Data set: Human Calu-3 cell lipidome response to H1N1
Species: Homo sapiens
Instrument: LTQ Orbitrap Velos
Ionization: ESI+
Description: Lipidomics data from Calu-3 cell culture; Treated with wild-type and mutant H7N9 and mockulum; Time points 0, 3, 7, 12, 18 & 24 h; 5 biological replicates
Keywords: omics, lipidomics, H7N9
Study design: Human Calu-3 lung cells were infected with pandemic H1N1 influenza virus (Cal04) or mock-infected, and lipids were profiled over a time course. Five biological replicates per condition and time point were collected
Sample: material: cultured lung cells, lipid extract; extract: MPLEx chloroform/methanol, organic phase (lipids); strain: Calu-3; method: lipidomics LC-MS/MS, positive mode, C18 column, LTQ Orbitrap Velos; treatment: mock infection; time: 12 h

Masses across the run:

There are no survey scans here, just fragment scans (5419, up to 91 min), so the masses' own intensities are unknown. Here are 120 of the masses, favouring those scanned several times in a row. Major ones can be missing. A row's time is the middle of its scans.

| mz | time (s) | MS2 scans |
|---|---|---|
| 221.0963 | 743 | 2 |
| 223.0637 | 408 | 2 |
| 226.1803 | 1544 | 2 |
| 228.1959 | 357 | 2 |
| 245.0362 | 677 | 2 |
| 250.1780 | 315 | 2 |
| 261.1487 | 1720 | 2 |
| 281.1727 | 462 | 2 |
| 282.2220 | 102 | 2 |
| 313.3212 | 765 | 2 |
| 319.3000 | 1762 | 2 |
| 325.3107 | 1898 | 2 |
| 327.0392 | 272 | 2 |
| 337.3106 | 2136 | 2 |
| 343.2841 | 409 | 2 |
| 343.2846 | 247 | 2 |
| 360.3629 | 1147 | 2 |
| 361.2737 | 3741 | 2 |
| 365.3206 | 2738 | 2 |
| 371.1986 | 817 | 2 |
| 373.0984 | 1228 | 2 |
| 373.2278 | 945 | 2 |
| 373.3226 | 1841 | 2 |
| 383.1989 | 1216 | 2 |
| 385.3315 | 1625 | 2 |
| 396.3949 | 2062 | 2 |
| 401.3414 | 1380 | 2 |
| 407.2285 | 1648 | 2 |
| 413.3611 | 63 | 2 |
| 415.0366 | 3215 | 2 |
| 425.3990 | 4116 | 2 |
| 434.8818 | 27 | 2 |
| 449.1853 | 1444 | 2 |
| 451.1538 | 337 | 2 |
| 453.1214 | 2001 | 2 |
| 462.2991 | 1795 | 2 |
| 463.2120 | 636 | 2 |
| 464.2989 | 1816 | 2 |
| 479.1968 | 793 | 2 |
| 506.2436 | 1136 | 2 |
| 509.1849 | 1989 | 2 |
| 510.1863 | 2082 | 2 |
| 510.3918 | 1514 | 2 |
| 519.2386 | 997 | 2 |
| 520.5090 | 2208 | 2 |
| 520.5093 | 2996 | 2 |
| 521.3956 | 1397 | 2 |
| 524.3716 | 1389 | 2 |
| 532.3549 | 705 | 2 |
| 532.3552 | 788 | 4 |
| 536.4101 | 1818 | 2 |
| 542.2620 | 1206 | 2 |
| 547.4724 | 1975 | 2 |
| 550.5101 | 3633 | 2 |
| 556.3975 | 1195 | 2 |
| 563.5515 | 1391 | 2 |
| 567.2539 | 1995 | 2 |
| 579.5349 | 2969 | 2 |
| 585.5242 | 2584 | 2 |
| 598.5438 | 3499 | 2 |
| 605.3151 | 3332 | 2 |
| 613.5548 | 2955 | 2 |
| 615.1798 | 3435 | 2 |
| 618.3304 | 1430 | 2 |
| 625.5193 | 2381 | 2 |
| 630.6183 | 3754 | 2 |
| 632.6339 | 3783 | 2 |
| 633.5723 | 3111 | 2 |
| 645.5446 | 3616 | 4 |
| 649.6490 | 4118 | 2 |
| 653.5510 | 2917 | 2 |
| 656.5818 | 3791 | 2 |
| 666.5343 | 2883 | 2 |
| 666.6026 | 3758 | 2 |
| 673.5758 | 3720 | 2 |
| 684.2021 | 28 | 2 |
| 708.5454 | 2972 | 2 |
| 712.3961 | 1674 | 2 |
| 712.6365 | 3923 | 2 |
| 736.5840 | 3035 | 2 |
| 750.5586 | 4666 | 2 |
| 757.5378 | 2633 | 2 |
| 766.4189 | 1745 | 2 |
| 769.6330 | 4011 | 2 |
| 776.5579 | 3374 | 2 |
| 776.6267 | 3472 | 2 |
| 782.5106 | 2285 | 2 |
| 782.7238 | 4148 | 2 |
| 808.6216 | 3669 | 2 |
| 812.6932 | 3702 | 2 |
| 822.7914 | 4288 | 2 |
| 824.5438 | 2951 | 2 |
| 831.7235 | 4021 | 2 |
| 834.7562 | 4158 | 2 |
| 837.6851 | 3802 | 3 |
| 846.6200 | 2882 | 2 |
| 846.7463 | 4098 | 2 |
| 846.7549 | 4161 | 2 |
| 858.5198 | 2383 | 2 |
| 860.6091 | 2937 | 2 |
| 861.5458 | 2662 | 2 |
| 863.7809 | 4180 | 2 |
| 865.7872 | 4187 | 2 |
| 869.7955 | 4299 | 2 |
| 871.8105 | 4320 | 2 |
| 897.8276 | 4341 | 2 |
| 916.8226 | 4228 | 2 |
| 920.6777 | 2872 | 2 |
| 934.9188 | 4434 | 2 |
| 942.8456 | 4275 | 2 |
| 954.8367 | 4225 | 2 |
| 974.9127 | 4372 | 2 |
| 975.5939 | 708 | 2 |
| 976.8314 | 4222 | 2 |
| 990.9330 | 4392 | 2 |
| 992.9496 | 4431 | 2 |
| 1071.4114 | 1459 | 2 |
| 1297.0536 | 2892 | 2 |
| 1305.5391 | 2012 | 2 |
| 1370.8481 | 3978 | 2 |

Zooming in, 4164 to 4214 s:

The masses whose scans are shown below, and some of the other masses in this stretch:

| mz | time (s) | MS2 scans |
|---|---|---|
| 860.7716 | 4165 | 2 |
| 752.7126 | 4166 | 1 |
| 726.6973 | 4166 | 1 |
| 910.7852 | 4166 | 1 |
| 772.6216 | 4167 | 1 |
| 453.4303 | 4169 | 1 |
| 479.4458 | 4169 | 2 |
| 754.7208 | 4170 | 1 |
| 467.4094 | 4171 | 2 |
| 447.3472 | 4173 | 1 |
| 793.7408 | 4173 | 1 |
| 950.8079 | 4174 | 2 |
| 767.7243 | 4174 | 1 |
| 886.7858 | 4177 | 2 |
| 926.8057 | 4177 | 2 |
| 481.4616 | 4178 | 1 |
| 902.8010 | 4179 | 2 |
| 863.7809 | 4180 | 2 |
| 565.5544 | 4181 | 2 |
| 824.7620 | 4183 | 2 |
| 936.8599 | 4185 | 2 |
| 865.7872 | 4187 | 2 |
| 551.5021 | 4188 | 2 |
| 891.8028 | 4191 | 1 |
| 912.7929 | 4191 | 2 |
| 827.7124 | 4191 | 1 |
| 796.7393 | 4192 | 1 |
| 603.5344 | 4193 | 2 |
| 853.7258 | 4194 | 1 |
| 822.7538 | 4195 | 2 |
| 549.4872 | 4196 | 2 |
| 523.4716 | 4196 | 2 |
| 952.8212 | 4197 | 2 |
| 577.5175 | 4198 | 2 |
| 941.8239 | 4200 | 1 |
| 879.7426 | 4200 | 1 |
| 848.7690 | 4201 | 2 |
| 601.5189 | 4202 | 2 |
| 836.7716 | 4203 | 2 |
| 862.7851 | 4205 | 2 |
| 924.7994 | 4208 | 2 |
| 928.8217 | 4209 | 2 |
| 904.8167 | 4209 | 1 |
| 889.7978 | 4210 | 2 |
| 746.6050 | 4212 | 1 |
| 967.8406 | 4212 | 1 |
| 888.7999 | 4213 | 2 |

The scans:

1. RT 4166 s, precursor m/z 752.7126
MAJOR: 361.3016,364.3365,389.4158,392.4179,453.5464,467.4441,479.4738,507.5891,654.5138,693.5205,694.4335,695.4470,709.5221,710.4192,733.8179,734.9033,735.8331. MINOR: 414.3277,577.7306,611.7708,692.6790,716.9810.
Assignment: Best ion formula, uncertain: C47H94NO5+. Much of the strong signal is not assigned to this ion.

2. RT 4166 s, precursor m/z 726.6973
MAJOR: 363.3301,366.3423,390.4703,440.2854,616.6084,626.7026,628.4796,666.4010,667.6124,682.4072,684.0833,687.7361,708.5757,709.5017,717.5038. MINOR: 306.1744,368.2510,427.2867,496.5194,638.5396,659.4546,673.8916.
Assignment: Best ion formula, uncertain: C45H92NO5+. This scan alone may not settle the call.

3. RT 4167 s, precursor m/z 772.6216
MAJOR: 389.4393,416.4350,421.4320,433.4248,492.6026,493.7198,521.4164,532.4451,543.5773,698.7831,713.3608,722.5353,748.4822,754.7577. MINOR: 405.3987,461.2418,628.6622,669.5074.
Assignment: Best ion formula, uncertain: C44H87NO7P+.

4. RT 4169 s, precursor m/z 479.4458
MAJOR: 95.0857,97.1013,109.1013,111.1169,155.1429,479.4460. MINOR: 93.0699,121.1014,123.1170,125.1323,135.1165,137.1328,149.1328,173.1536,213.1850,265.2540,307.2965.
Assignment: Best ion formula, uncertain: C31H59O3+.
Annotated peaks:
  95.0857 C7H11+
  97.1013 C7H13+
  109.1013 C8H13+
  111.1169 C8H15+
  121.1014 C9H13+
  123.1170 C9H15+
  125.1323 C9H17+
  135.1165 C10H15+
  137.1328 C10H17+
  155.1429 C10H19O+
  213.1850 C13H25O2+
  479.4460 precursor

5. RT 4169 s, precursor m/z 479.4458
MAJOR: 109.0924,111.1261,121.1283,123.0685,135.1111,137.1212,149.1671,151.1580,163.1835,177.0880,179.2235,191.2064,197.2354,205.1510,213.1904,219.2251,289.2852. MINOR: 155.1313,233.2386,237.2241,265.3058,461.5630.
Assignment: Best ion formula, uncertain: C31H59O3+. This scan alone may not settle the call. Much of the strong signal is not assigned to this ion.

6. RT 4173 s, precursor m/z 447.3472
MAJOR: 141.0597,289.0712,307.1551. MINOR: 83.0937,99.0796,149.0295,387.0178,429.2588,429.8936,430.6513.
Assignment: Best ion formula, uncertain: C28H47O4+. This scan alone may not settle the call. Much of the strong signal is not assigned to this ion.

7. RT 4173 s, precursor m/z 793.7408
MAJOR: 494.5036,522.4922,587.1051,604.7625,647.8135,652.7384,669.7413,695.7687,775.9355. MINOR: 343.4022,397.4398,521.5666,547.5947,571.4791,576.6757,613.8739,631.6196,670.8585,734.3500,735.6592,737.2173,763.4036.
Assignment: Best ion formula, uncertain: C49H97N2O5+. Another ion of the same compound would help confirm this.

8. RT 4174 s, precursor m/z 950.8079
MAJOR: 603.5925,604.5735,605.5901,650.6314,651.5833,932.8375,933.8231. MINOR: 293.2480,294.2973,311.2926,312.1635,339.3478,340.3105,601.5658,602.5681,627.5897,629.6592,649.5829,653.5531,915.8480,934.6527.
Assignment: Best ion formula, uncertain: C61H106NO6+. What was isolated is the M+2 isotope of that ion.

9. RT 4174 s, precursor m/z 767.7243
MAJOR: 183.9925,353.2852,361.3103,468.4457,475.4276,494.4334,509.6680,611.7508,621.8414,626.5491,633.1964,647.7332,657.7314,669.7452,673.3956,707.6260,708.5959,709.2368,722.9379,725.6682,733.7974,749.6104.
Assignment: Best ion formula, uncertain: C47H95N2O5+. Another ion of the same compound would help confirm this.

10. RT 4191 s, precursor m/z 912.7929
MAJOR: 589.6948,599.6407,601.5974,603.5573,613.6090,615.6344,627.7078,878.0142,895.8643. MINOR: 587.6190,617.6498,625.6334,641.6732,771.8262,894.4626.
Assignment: The ion is C58H104NO6+. What was isolated is the M+2 isotope of that ion.

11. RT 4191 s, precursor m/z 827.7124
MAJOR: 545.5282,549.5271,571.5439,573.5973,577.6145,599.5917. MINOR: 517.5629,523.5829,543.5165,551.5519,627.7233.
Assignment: Best ion formula, uncertain: C51H96NaO6+.
Annotated peaks:
  523.5829 C36H75O+

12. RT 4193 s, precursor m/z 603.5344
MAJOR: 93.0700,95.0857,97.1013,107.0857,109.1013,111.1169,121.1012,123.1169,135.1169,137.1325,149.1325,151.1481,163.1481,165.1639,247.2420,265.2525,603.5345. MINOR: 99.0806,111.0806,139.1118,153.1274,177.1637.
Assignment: The ion is C39H71O4+. Likely class: Glycerolipids.
Annotated peaks:
  93.0700 C7H9+
  95.0857 C7H11+
  97.1013 C7H13+
  99.0806 C6H11O+
  107.0857 C8H11+
  109.1013 C8H13+
  111.0806 C7H11O+
  111.1169 C8H15+
  121.1012 C9H13+
  123.1169 C9H15+
  135.1169 C10H15+
  137.1325 C10H17+
  139.1118 C9H15O+
  149.1325 C11H17+
  151.1481 C11H19+
  153.1274 C10H17O+
  163.1481 C12H19+
  165.1639 C12H21+
  177.1637 C13H21+
  247.2420 C18H31+
  265.2525 C18H33O+
  603.5345 precursor

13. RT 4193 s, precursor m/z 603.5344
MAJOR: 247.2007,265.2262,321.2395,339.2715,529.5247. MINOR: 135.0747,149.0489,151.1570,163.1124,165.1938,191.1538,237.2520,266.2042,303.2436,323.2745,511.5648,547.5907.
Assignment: Best ion formula, uncertain: C39H71O4+.

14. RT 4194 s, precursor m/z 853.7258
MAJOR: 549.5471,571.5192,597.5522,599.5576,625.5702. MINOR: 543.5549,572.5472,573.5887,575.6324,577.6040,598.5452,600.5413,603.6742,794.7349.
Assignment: The ion is C53H98NaO6+. This scan alone may not settle the call.

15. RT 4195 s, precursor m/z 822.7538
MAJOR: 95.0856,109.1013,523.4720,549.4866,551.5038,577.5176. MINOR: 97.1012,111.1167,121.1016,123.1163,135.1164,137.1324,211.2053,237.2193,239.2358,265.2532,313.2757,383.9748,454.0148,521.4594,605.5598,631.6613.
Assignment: Level 3: TG 48:1 | C51H96O6 | [M+NH4]+.
Annotated peaks:
  95.0856 C7H11+
  97.1012 C7H13+
  109.1013 C8H13+
  111.1167 C8H15+
  121.1016 C9H13+
  123.1163 C9H15+
  135.1164 C10H15+
  137.1324 C10H17+
  211.2053 C14H27O+
  239.2358 C16H31O+
  265.2532 C18H33O+
  523.4720 C33H63O4+
  549.4866 C35H65O4+
  551.5038 C35H67O4+
  577.5176 C37H69O4+

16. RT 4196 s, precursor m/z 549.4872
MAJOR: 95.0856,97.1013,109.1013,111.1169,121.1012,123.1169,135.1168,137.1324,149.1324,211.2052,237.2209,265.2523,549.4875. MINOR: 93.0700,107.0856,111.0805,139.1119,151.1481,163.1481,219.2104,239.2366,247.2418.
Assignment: The ion is C35H65O4+. Likely class: Glycerolipids.
Annotated peaks:
  93.0700 C7H9+
  95.0856 C7H11+
  97.1013 C7H13+
  107.0856 C8H11+
  109.1013 C8H13+
  111.0805 C7H11O+
  111.1169 C8H15+
  121.1012 C9H13+
  123.1169 C9H15+
  135.1168 C10H15+
  137.1324 C10H17+
  139.1119 C9H15O+
  149.1324 C11H17+
  151.1481 C11H19+
  163.1481 C12H19+
  211.2052 C14H27O+
  219.2104 C16H27+
  237.2209 C16H29O+
  239.2366 C16H31O+
  247.2418 C18H31+
  265.2523 C18H33O+
  549.4875 precursor

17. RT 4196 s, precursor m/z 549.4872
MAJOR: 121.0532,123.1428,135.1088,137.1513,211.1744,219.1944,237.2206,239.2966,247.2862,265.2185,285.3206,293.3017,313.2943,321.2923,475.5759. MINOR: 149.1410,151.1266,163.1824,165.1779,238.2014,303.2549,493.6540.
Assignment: The ion is C35H65O4+. This scan alone may not settle the call.

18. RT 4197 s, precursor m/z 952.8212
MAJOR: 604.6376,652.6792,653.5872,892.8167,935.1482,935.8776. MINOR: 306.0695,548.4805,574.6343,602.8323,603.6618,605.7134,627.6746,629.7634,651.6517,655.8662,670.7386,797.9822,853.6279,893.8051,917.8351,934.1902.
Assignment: Best ion formula, uncertain: C61H108NO6+. What was isolated is the M+2 isotope of that ion.

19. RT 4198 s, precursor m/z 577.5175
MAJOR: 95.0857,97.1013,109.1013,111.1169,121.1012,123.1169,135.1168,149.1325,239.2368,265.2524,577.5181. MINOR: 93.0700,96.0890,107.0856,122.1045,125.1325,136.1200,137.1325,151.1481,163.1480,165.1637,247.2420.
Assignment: The ion is C37H69O4+.
Annotated peaks:
  93.0700 C7H9+
  95.0857 C7H11+
  97.1013 C7H13+
  107.0856 C8H11+
  109.1013 C8H13+
  111.1169 C8H15+
  121.1012 C9H13+
  123.1169 C9H15+
  125.1325 C9H17+
  135.1168 C10H15+
  137.1325 C10H17+
  149.1325 C11H17+
  151.1481 C11H19+
  163.1480 C12H19+
  165.1637 C12H21+
  239.2368 C16H31O+
  247.2420 C18H31+
  265.2524 C18H33O+
  577.5181 precursor

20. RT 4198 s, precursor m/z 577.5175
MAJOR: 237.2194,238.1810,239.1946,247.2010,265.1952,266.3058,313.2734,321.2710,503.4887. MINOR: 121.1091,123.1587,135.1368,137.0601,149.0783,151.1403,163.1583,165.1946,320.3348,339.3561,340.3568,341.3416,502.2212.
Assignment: The ion is C37H69O4+. This scan alone may not settle the call.

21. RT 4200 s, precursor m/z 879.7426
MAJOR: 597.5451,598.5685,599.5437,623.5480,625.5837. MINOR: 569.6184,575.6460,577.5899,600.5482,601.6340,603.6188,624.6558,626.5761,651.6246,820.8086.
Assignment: C55H100NaO6+; most likely C55H100O6 as [M+Na]+. No structure assigned. This scan alone may not settle the call.
Annotated peaks:
  575.6460 C41H83+
  597.5451 C37H73O5+

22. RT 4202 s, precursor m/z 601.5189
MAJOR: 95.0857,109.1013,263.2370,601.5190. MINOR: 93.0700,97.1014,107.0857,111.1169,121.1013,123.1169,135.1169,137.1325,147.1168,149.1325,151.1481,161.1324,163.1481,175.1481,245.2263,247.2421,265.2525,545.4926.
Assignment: C39H69O4+; most likely C39H70O5 as [M+H-H2O]+. No structure assigned.
Annotated peaks:
  93.0700 C7H9+
  95.0857 C7H11+
  97.1014 C7H13+
  107.0857 C8H11+
  109.1013 C8H13+
  111.1169 C8H15+
  121.1013 C9H13+
  123.1169 C9H15+
  135.1169 C10H15+
  137.1325 C10H17+
  147.1168 C11H15+
  149.1325 C11H17+
  151.1481 C11H19+
  161.1324 C12H17+
  163.1481 C12H19+
  175.1481 C13H19+
  245.2263 C18H29+
  247.2421 C18H31+
  263.2370 C18H31O+
  265.2525 C18H33O+
  545.4926 C36H65O3+ loss of C3H4O
  601.5190 precursor

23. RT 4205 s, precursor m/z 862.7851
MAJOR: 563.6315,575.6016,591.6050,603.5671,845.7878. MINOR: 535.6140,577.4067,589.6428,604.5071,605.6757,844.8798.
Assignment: The ion is C54H104NO6+. This scan alone may not settle the call.

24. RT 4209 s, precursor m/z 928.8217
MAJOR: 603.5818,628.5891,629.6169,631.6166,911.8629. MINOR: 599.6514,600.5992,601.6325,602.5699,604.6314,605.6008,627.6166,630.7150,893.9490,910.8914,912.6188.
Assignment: Best ion formula, uncertain: C59H108NO6+. What was isolated is the M+2 isotope of that ion.

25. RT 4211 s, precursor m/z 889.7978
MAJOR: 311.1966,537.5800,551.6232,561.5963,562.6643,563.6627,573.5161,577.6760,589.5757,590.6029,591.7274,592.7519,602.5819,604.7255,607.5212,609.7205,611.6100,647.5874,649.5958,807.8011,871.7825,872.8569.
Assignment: Best ion formula, uncertain: C55H105N2O6+. Another ion of the same compound would help confirm this.

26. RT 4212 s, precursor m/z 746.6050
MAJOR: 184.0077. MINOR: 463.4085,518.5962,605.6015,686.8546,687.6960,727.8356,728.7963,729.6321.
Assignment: Best ion formula, uncertain: C42H85NO7P+. This scan alone may not settle the call.

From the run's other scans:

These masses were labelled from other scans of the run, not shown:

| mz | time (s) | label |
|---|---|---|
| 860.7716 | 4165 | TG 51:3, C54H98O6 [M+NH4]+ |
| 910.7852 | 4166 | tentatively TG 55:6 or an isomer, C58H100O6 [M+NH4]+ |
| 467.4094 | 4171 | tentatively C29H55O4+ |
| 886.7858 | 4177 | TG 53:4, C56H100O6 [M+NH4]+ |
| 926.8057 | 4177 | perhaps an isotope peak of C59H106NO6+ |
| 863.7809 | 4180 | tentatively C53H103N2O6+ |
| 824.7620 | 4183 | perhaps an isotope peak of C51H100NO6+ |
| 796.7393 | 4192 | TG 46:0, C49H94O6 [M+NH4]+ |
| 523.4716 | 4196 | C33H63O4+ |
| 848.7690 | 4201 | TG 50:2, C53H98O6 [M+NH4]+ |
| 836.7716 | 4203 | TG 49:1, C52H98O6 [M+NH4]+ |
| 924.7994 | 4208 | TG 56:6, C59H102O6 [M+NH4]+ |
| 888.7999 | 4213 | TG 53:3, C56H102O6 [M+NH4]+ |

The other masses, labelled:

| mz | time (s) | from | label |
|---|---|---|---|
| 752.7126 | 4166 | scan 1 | tentatively C47H94NO5+ (the spectrum may be mixed) |
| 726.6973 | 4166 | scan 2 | tentatively C45H92NO5+ |
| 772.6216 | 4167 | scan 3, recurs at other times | tentatively C44H87NO7P+ (perhaps background, or a peak's tail) |
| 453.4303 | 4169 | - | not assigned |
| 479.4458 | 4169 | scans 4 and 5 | tentatively C31H59O3+ |
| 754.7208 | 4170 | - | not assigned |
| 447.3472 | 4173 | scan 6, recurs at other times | tentatively C28H47O4+ (the spectrum may be mixed) (perhaps background, or a peak's tail) |
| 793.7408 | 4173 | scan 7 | tentatively C49H97N2O5+ |
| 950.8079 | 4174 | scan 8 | perhaps an isotope peak of C61H106NO6+ |
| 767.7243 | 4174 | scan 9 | tentatively C47H95N2O5+ |
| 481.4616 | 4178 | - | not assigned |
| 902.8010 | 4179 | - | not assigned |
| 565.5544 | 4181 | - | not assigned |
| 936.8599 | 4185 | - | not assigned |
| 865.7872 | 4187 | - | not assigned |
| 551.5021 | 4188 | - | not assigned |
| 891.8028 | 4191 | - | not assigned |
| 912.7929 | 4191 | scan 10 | perhaps an isotope peak of C58H104NO6+ |
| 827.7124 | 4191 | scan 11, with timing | probably [M+Na]+ of the molecule that gives 822.7538 (TG 48:1) |
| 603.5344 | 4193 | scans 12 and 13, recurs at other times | C39H71O4+ (perhaps background, or a peak's tail) |
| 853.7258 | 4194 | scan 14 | probably C53H98NaO6+ |
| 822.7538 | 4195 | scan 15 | TG 48:1, C51H96O6 [M+NH4]+ |
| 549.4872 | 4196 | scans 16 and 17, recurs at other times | C35H65O4+ (perhaps background, or a peak's tail) |
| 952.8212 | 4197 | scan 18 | perhaps an isotope peak of C61H108NO6+ |
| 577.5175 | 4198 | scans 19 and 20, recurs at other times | C37H69O4+ (perhaps background, or a peak's tail) |
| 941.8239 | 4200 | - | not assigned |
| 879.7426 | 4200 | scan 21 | probably C55H100O6 [M+Na]+ |
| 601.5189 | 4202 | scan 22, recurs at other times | probably C39H70O5 [M+H-H2O]+ (perhaps background, or a peak's tail) |
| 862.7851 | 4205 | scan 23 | probably C54H104NO6+ |
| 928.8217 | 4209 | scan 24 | perhaps an isotope peak of C59H108NO6+ |
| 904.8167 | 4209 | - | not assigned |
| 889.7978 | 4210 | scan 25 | tentatively C55H105N2O6+ |
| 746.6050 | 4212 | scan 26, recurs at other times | tentatively C42H85NO7P+ (perhaps background, or a peak's tail) |
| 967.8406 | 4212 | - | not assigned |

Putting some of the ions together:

- At 4195 s, 2 masses probably come from one molecule, TG 48:1 (C51H96O6): 822.7538 [M+NH4]+ and 827.7124 [M+Na]+.